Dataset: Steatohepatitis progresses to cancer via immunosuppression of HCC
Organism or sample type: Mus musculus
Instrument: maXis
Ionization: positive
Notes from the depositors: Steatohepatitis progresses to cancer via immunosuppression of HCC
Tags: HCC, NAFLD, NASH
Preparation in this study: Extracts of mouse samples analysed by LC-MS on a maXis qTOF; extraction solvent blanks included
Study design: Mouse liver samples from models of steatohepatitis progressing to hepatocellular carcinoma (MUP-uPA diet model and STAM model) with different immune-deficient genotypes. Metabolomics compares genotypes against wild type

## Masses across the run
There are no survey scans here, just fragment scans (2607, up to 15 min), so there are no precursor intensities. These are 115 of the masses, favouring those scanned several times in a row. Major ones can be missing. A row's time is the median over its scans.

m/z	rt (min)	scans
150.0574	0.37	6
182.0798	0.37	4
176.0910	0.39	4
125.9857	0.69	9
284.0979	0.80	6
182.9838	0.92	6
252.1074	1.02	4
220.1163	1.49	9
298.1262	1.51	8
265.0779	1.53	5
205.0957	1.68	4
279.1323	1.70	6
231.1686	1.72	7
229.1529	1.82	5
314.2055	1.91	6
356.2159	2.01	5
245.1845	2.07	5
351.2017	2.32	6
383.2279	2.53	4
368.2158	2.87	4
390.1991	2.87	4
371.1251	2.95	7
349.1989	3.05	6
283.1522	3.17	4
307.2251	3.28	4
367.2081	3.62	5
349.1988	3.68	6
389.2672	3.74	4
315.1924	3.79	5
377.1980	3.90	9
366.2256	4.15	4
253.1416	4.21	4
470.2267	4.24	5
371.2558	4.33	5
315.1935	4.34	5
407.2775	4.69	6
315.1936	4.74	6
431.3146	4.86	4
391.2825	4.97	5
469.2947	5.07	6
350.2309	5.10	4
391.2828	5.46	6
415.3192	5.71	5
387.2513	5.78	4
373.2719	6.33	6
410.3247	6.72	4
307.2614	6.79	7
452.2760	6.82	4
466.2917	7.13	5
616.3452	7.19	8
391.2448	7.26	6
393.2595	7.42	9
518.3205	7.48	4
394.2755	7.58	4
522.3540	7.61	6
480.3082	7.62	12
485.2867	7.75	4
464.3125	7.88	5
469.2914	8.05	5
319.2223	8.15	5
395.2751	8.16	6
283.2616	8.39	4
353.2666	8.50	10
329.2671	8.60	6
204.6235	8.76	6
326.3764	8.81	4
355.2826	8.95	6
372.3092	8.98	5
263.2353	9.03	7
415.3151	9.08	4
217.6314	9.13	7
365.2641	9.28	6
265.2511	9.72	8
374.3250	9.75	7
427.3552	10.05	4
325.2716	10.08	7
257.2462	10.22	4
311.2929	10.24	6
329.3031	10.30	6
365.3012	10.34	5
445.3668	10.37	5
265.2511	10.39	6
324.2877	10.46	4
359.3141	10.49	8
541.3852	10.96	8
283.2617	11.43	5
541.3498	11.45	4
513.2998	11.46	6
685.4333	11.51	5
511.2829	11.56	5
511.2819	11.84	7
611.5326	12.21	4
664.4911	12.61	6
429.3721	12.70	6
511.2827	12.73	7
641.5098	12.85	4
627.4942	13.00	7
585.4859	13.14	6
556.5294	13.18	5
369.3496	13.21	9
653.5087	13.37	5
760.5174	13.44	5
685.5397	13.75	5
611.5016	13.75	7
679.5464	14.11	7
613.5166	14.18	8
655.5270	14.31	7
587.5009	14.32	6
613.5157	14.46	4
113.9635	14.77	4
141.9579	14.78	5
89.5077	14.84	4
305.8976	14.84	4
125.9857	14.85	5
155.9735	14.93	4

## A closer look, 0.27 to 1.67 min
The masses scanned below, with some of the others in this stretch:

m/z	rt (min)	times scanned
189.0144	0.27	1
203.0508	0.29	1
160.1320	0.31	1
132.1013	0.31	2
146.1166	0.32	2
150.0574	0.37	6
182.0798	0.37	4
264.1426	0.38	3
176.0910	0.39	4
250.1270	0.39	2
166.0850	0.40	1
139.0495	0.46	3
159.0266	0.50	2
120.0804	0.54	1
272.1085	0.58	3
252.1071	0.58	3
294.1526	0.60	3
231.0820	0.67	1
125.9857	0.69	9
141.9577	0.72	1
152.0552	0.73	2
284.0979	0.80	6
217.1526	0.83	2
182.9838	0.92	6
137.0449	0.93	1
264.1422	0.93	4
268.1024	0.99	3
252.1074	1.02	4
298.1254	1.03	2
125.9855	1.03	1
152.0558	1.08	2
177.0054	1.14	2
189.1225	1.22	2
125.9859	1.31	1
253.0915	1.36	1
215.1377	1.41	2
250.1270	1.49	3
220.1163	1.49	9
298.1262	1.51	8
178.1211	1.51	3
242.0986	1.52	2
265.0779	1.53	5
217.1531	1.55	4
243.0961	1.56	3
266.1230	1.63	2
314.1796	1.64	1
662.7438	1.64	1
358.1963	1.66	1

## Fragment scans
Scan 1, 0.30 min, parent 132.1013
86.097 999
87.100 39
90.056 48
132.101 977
C6H14NO2+; most likely C6H13NO2 as [M+H]+. No structure assigned. Likely class: Carboxylic acids and derivatives.
Assigned peaks:
- m/z 86.097 C5H12N+ (CH2O2 lost)
- m/z 90.056 C3H8NO2+ (C3H6 lost)
- m/z 132.101 precursor
Chance of each structure for C6H13NO2 [M+H]+:
- 2-(propylamino)propanoic acid, CCCNC(C)C(=O)O 0.05
- Leucine, CC(C)CC(N)C(=O)O 0.05
- not listed 0.90

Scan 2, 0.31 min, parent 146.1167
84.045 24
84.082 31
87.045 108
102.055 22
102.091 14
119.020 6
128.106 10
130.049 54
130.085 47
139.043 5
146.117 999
The ion is C7H16NO2+.
Assigned peaks:
- m/z 84.045 C4H6NO+
- m/z 84.082 C5H10N+ (C2H6O2 lost)
- m/z 87.045 C4H7O2+ (C3H9N lost)
- m/z 102.055 C4H8NO2+ (C3H8 lost)
- m/z 102.091 C5H12NO+ (C2H4O lost)
- m/z 128.106 C7H14NO+ (H2O lost)
- m/z 130.085 C6H12NO2+ (CH4 lost)
- m/z 146.117 precursor

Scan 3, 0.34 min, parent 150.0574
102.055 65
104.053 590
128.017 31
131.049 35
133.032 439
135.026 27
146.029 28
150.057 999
[M+H]+ of C5H11NO2S: Methionine, CSCCC(N)C(=O)O.
Assigned peaks:
- m/z 102.055 C4H8NO2+ (CH4S lost)
- m/z 104.053 C4H10NS+ (CH2O2 lost)
- m/z 133.032 C5H9O2S+ (NH3 lost)
- m/z 150.057 precursor
Chance of each structure for C5H11NO2S [M+H]+:
- Methionine, CSCCC(N)C(=O)O 0.90
- not listed 0.10

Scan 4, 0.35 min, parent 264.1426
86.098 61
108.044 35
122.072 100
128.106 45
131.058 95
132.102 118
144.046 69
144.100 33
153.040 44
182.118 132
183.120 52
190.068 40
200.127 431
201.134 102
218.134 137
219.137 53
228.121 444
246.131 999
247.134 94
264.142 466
C11H22NO6+; most likely C11H21NO6 as [M+H]+. No structure assigned.
Assigned peaks:
- m/z 86.098 C5H12N+ (C6H10O6 lost)
- m/z 128.106 C7H14NO+ (C4H8O5 lost)
- m/z 132.102 C6H14NO2+ (C5H8O4 lost)
- m/z 153.040 C4H9O6+ (C7H13N lost)
- m/z 182.118 C10H16NO2+
- m/z 200.127 C10H18NO3+ (CH2O2 + H2O lost)
- m/z 228.121 C11H18NO4+ (2 H2O lost)
- m/z 246.131 C11H20NO5+ (H2O lost)
- m/z 264.142 precursor
Chance of each structure for C11H21NO6 [M+H]+:
- CC(C)CC(NCC(=O)C(O)C(O)CO)C(=O)O 0.19
- CC(C)CC(NCC1(O)OCC(O)C1O)C(=O)O (in silico) 0.11
- CCC(C)C(NCC(=O)C(O)C(O)CO)C(=O)O 0.04
- not listed 0.66

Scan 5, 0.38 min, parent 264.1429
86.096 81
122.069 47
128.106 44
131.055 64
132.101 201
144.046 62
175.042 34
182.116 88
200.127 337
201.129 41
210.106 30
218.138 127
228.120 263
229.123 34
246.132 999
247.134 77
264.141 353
C11H22NO6+; most likely C11H21NO6 as [M+H]+. No structure assigned.
Assigned peaks:
- m/z 86.096 C5H12N+ (C6H10O6 lost)
- m/z 128.106 C7H14NO+ (C4H8O5 lost)
- m/z 132.101 C6H14NO2+ (C5H8O4 lost)
- m/z 182.116 C10H16NO2+
- m/z 200.127 C10H18NO3+ (CH2O2 + H2O lost)
- m/z 218.138 C10H20NO4+ (CH2O2 lost)
- m/z 228.120 C11H18NO4+ (2 H2O lost)
- m/z 246.132 C11H20NO5+ (H2O lost)
- m/z 264.141 precursor
Chance of each structure for C11H21NO6 [M+H]+:
- CC(C)CC(NCC(=O)C(O)C(O)CO)C(=O)O 0.19
- CC(C)CC(NCC1(O)OCC(O)C1O)C(=O)O (in silico) 0.11
- CCC(C)C(NCC(=O)C(O)C(O)CO)C(=O)O 0.04
- not listed 0.66

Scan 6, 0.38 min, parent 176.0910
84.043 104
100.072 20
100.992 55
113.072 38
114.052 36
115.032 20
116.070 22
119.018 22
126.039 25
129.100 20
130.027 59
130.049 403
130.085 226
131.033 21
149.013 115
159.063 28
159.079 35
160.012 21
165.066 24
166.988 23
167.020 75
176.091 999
C7H14NO4+; most likely C7H13NO4 as [M+H]+. No structure assigned.
Assigned peaks:
- m/z 84.043 C4H6NO+ (C3H8O3 lost)
- m/z 116.070 C5H10NO2+ (C2H4O2 lost)
- m/z 130.049 C5H8NO3+ (C2H6O lost)
- m/z 130.085 C6H12NO2+ (CH2O2 lost)
- m/z 176.091 precursor
Chance of each structure for C7H13NO4 [M+H]+:
- Poly(gamma-ethyl L-glutamate), CCOC(=O)CCC(N)C(=O)O 0.38
- not listed 0.62

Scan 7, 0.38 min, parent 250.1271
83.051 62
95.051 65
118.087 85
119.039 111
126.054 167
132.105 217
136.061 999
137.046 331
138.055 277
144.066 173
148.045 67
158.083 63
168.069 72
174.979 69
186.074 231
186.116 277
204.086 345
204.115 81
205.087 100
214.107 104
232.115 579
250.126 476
Best ion formula, uncertain: C10H20NO6+.
Assigned peaks:
- m/z 118.087 C5H12NO2+ (C5H8O4 lost)
- m/z 126.054 C6H8NO2+
- m/z 136.061 C4H10NO4+ (C6H10O2 lost)
- m/z 138.055 C7H8NO2+
- m/z 144.066 C6H10NO3+ (C4H10O3 lost)
- m/z 186.074 C8H12NO4+
- m/z 204.086 C8H14NO5+ (C2H6O lost)
- m/z 214.107 C10H16NO4+ (2 H2O lost)
- m/z 232.115 C10H18NO5+ (H2O lost)
- m/z 250.126 precursor

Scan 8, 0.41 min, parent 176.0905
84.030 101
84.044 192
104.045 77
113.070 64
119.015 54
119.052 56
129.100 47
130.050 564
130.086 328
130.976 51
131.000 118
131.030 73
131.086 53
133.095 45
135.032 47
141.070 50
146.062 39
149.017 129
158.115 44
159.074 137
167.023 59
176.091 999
C7H14NO4+; most likely C7H13NO4 as [M+H]+. No structure assigned.
Assigned peaks:
- m/z 84.044 C4H6NO+ (C3H8O3 lost)
- m/z 130.050 C5H8NO3+ (C2H6O lost)
- m/z 130.086 C6H12NO2+ (CH2O2 lost)
- m/z 176.091 precursor
Chance of each structure for C7H13NO4 [M+H]+:
- Poly(gamma-ethyl L-glutamate), CCOC(=O)CCC(N)C(=O)O 0.35
- not listed 0.65

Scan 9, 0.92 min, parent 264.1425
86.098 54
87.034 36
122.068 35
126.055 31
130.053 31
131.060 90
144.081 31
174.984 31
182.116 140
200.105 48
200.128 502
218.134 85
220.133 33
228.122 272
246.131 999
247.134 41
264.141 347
C11H22NO6+; most likely C11H21NO6 as [M+H]+. No structure assigned. Likely class: Carboxylic acids and derivatives.
Assigned peaks:
- m/z 182.116 C10H16NO2+
- m/z 200.128 C10H18NO3+ (CH2O2 + H2O lost)
- m/z 228.122 C11H18NO4+ (2 H2O lost)
- m/z 246.131 C11H20NO5+ (H2O lost)
- m/z 264.141 precursor
Chance of each structure for C11H21NO6 [M+H]+:
- CC(C)CC(NCC(=O)C(O)C(O)CO)C(=O)O 0.19
- CC(C)CC(NCC1(O)OCC(O)C1O)C(=O)O (in silico) 0.11
- CCC(C)C(NCC(=O)C(O)C(O)CO)C(=O)O 0.04
- not listed 0.66

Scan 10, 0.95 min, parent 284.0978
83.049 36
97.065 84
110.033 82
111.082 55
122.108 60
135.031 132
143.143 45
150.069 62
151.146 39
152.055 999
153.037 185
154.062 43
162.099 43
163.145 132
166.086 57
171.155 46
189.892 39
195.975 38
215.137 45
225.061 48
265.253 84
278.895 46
C10H14N5O5+; most likely C10H13N5O5 as [M+H]+. No structure assigned.
Assigned peaks:
- m/z 97.065 C6H9O+ (C4H5N5O4 lost)
- m/z 110.033 C4H4N3O+ (C6H10N2O4 lost)
- m/z 111.082 C7H11O+ (C3H3N5O4 lost)
- m/z 135.031 C5H3N4O+ (C5H11NO4 lost)
- m/z 225.061 C8H9N4O4+ (C2H5NO lost)
Chance of each structure for C10H13N5O5 [M+H]+:
- Guanosine, Nc1nc2c(ncn2C2OC(CO)C(O)C2O)c(=O)[nH]1 0.26
- 7-beta-Ribofuranosylguanine, Nc1nc2ncn(C3OC(CO)C(O)C3O)c2c(=O)[nH]1 0.03
- not listed 0.71

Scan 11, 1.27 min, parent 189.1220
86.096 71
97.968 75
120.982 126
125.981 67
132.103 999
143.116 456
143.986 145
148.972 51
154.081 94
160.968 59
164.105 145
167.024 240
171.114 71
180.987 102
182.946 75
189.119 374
C8H17N2O3+; most likely C8H16N2O3 as [M+H]+. No structure assigned. Likely class: Carboxylic acids and derivatives.
Assigned peaks:
- m/z 86.096 C5H12N+ (C3H5NO3 lost)
- m/z 132.103 C6H14NO2+ (C2H3NO lost)
- m/z 143.116 C7H15N2O+ (CH2O2 lost)
- m/z 171.114 C8H15N2O2+ (H2O lost)
Chance of each structure for C8H16N2O3 [M+H]+:
- Gly-Leu, CC(C)CC(NC(=O)CN)C(=O)O 0.39
- Gly-Ile, CCC(C)C(NC(=O)CN)C(=O)O 0.06
- H-Gly-NLE-OH, CCCCC(NC(=O)CN)C(=O)O 0.05
- not listed 0.50

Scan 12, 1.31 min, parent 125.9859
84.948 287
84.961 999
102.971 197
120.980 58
Best ion formula, uncertain: C3H6Cl2N+. A better scan would help confirm this.
Assigned peaks:
- m/z 84.961 CH3Cl2+ (C2H3N lost)

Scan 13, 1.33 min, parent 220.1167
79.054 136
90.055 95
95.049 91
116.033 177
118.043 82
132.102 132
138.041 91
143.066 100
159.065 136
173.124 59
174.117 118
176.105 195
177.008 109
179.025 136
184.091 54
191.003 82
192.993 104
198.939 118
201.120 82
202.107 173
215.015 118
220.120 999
C9H18NO5+; most likely C9H17NO5 as [M+H]+. No structure assigned.

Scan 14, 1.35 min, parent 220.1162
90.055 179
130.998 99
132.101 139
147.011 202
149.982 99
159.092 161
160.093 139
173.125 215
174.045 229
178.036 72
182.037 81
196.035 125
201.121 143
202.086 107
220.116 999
The ion is C9H18NO5+. A better scan would help confirm this.

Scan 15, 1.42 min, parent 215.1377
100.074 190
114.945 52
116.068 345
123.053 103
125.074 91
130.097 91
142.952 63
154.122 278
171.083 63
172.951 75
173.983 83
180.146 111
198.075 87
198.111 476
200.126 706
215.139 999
Best ion formula, uncertain: C10H19N2O3+. A better scan would help confirm this.

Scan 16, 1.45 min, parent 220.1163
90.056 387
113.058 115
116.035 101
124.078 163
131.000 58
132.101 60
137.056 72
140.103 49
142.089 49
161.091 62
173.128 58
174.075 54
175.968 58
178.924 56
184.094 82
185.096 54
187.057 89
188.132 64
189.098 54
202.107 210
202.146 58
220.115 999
C9H18NO5+; most likely C9H17NO5 as [M+H]+. No structure assigned.

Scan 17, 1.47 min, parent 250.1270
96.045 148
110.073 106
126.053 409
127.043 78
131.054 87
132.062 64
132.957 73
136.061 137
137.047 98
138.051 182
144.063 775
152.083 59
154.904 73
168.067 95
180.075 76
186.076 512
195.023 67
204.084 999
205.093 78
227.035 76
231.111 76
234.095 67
Tentatively CCOC1OC(CO)C(O)C(O)C1NC(C)=O (C10H19NO6, [M+H]+).
Assigned peaks:
- m/z 96.045 C5H6NO+
- m/z 136.061 C4H10NO4+ (C6H10O2 lost)
- m/z 186.076 C8H12NO4+
- m/z 204.084 C8H14NO5+ (C2H6O lost)
- m/z 234.095 C9H16NO6+ (CH4 lost)
Chance of each structure for C10H19NO6 [M+H]+:
- CCOC1OC(CO)C(O)C(O)C1NC(C)=O 0.59
- not listed 0.41

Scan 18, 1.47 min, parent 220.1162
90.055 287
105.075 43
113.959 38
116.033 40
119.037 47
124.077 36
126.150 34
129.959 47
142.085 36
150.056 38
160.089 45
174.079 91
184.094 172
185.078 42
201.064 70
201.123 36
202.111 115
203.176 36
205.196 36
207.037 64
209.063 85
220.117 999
C9H18NO5+; most likely C9H17NO5 as [M+H]+. No structure assigned.

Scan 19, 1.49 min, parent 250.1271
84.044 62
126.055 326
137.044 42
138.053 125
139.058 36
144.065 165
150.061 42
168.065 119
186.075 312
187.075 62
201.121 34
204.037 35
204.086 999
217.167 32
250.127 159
Tentatively CCOC1OC(CO)C(O)C(O)C1NC(C)=O (C10H19NO6, [M+H]+).
Assigned peaks:
- m/z 84.044 C4H6NO+ (C6H14O5 lost)
- m/z 126.055 C6H8NO2+
- m/z 137.044 C4H9O5+ (C6H11NO lost)
- m/z 144.065 C6H10NO3+ (C4H10O3 lost)
- m/z 168.065 C8H10NO3+
- m/z 186.075 C8H12NO4+
- m/z 204.086 C8H14NO5+ (C2H6O lost)
- m/z 250.127 precursor
Chance of each structure for C10H19NO6 [M+H]+:
- CCOC1OC(CO)C(O)C(O)C1NC(C)=O 0.60
- not listed 0.40

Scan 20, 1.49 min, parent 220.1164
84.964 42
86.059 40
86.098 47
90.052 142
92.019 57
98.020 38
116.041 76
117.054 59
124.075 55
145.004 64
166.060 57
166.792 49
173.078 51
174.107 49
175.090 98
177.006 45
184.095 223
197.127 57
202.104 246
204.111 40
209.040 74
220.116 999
The ion is C9H18NO5+.

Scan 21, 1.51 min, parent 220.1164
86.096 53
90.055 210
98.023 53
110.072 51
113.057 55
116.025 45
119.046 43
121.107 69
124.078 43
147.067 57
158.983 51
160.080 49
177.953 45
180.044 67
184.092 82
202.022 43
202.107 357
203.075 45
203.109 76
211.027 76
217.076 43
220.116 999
Tentatively pantothenic acid, CC(C)(CO)C(O)C(=O)NCCC(=O)O (C9H17NO5, [M+H]+).
Assigned peaks:
- m/z 86.096 C5H12N+ (C4H6O5 lost)
- m/z 90.055 C3H8NO2+ (C6H10O3 lost)
- m/z 98.023 C4H4NO2+
- m/z 202.107 C9H16NO4+ (H2O lost)
- m/z 220.116 precursor
Chance of each structure for C9H17NO5 [M+H]+:
- pantothenic acid, CC(C)(CO)C(O)C(=O)NCCC(=O)O 0.58
- OCC1C(O)C(CO)N2CC(O)C(O)C12 0.03
- not listed 0.39

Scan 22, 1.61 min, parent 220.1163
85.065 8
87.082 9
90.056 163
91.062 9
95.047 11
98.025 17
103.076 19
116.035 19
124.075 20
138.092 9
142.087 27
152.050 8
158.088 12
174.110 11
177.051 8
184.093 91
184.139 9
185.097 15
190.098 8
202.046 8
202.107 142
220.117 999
[M+H]+ of C9H17NO5: pantothenic acid, CC(C)(CO)C(O)C(=O)NCCC(=O)O.
Assigned peaks:
- m/z 85.065 C5H9O+ (C4H9NO4 lost)
- m/z 90.056 C3H8NO2+ (C6H10O3 lost)
- m/z 103.076 C5H11O2+ (C4H7NO3 lost)
- m/z 116.035 C4H6NO3+ (C5H12O2 lost)
- m/z 124.075 C7H10NO+
- m/z 138.092 C8H12NO+
- m/z 142.087 C7H12NO2+ (C2H6O3 lost)
- m/z 202.107 C9H16NO4+ (H2O lost)
- m/z 220.117 precursor
Chance of each structure for C9H17NO5 [M+H]+:
- pantothenic acid, CC(C)(CO)C(O)C(=O)NCCC(=O)O 0.90
- not listed 0.10

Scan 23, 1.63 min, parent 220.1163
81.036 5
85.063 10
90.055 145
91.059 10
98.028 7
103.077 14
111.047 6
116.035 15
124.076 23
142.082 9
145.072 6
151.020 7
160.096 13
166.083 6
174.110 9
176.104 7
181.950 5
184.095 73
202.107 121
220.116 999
Neutral formula C9H17NO5 ([M+H]+); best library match pantothenic acid, SMILES CC(C)(CO)C(O)C(=O)NCCC(=O)O. No standard was run, so an isomer is possible.
Assigned peaks:
- m/z 85.063 C5H9O+ (C4H9NO4 lost)
- m/z 90.055 C3H8NO2+ (C6H10O3 lost)
- m/z 116.035 C4H6NO3+ (C5H12O2 lost)
- m/z 124.076 C7H10NO+
- m/z 160.096 C7H14NO3+ (C2H4O2 lost)
- m/z 184.095 C9H14NO3+ (2 H2O lost)
- m/z 202.107 C9H16NO4+ (H2O lost)
- m/z 220.116 precursor

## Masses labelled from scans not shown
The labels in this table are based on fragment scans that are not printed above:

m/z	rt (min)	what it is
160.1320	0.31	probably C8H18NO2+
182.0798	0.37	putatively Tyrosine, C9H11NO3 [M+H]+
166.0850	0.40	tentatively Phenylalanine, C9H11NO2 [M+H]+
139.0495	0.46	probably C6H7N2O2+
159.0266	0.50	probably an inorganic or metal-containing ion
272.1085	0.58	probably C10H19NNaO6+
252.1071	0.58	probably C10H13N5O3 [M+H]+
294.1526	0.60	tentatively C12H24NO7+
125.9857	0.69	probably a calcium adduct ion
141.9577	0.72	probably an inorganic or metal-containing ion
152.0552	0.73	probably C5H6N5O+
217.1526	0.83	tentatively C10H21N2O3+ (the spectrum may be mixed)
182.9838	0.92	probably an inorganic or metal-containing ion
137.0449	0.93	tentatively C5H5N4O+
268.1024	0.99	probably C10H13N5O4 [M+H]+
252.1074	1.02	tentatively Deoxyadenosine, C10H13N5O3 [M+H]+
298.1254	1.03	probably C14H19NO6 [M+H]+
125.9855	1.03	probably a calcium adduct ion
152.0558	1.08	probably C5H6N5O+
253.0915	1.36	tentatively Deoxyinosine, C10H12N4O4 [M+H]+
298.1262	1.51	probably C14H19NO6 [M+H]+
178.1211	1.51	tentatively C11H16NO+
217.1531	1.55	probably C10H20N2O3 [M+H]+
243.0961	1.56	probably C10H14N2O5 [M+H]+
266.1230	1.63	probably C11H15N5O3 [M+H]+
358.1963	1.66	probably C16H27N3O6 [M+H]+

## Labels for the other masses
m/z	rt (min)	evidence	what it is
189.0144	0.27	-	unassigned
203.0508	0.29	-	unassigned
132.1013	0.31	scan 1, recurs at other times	probably C6H13NO2 [M+H]+ (perhaps background, or a peak's tail)
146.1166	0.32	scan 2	C7H16NO2+
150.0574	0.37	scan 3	Methionine, C5H11NO2S [M+H]+
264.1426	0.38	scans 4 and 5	probably C11H21NO6 [M+H]+
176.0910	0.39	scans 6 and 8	probably C7H13NO4 [M+H]+
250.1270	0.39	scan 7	tentatively C10H20NO6+
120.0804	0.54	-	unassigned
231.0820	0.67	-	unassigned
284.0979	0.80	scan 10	probably C10H13N5O5 [M+H]+
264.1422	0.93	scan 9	probably C11H21NO6 [M+H]+
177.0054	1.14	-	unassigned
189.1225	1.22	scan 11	probably C8H16N2O3 [M+H]+
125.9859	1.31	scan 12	tentatively C3H6Cl2N+
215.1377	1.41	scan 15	tentatively C10H19N2O3+
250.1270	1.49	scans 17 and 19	tentatively CCOC1OC(CO)C(O)C(O)C1NC(C)=O, C10H19NO6 [M+H]+
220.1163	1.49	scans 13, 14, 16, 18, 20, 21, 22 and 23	pantothenic acid, C9H17NO5 [M+H]+
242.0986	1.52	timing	probably [M+Na]+ of the molecule that gives 220.1163 (pantothenic acid)
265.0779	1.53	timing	probably [M+Na]+ of the molecule that gives 243.0961 (C10H14N2O5)
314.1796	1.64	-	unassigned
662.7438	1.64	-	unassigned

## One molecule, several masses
- At 1.49 min, 2 masses probably come from one molecule, pantothenic acid (C9H17NO5): 220.1163 [M+H]+ and 242.0986 [M+Na]+.
- At 1.56 min, 2 masses probably come from one molecule, C10H14N2O5: 243.0961 [M+H]+ and 265.0779 [M+Na]+.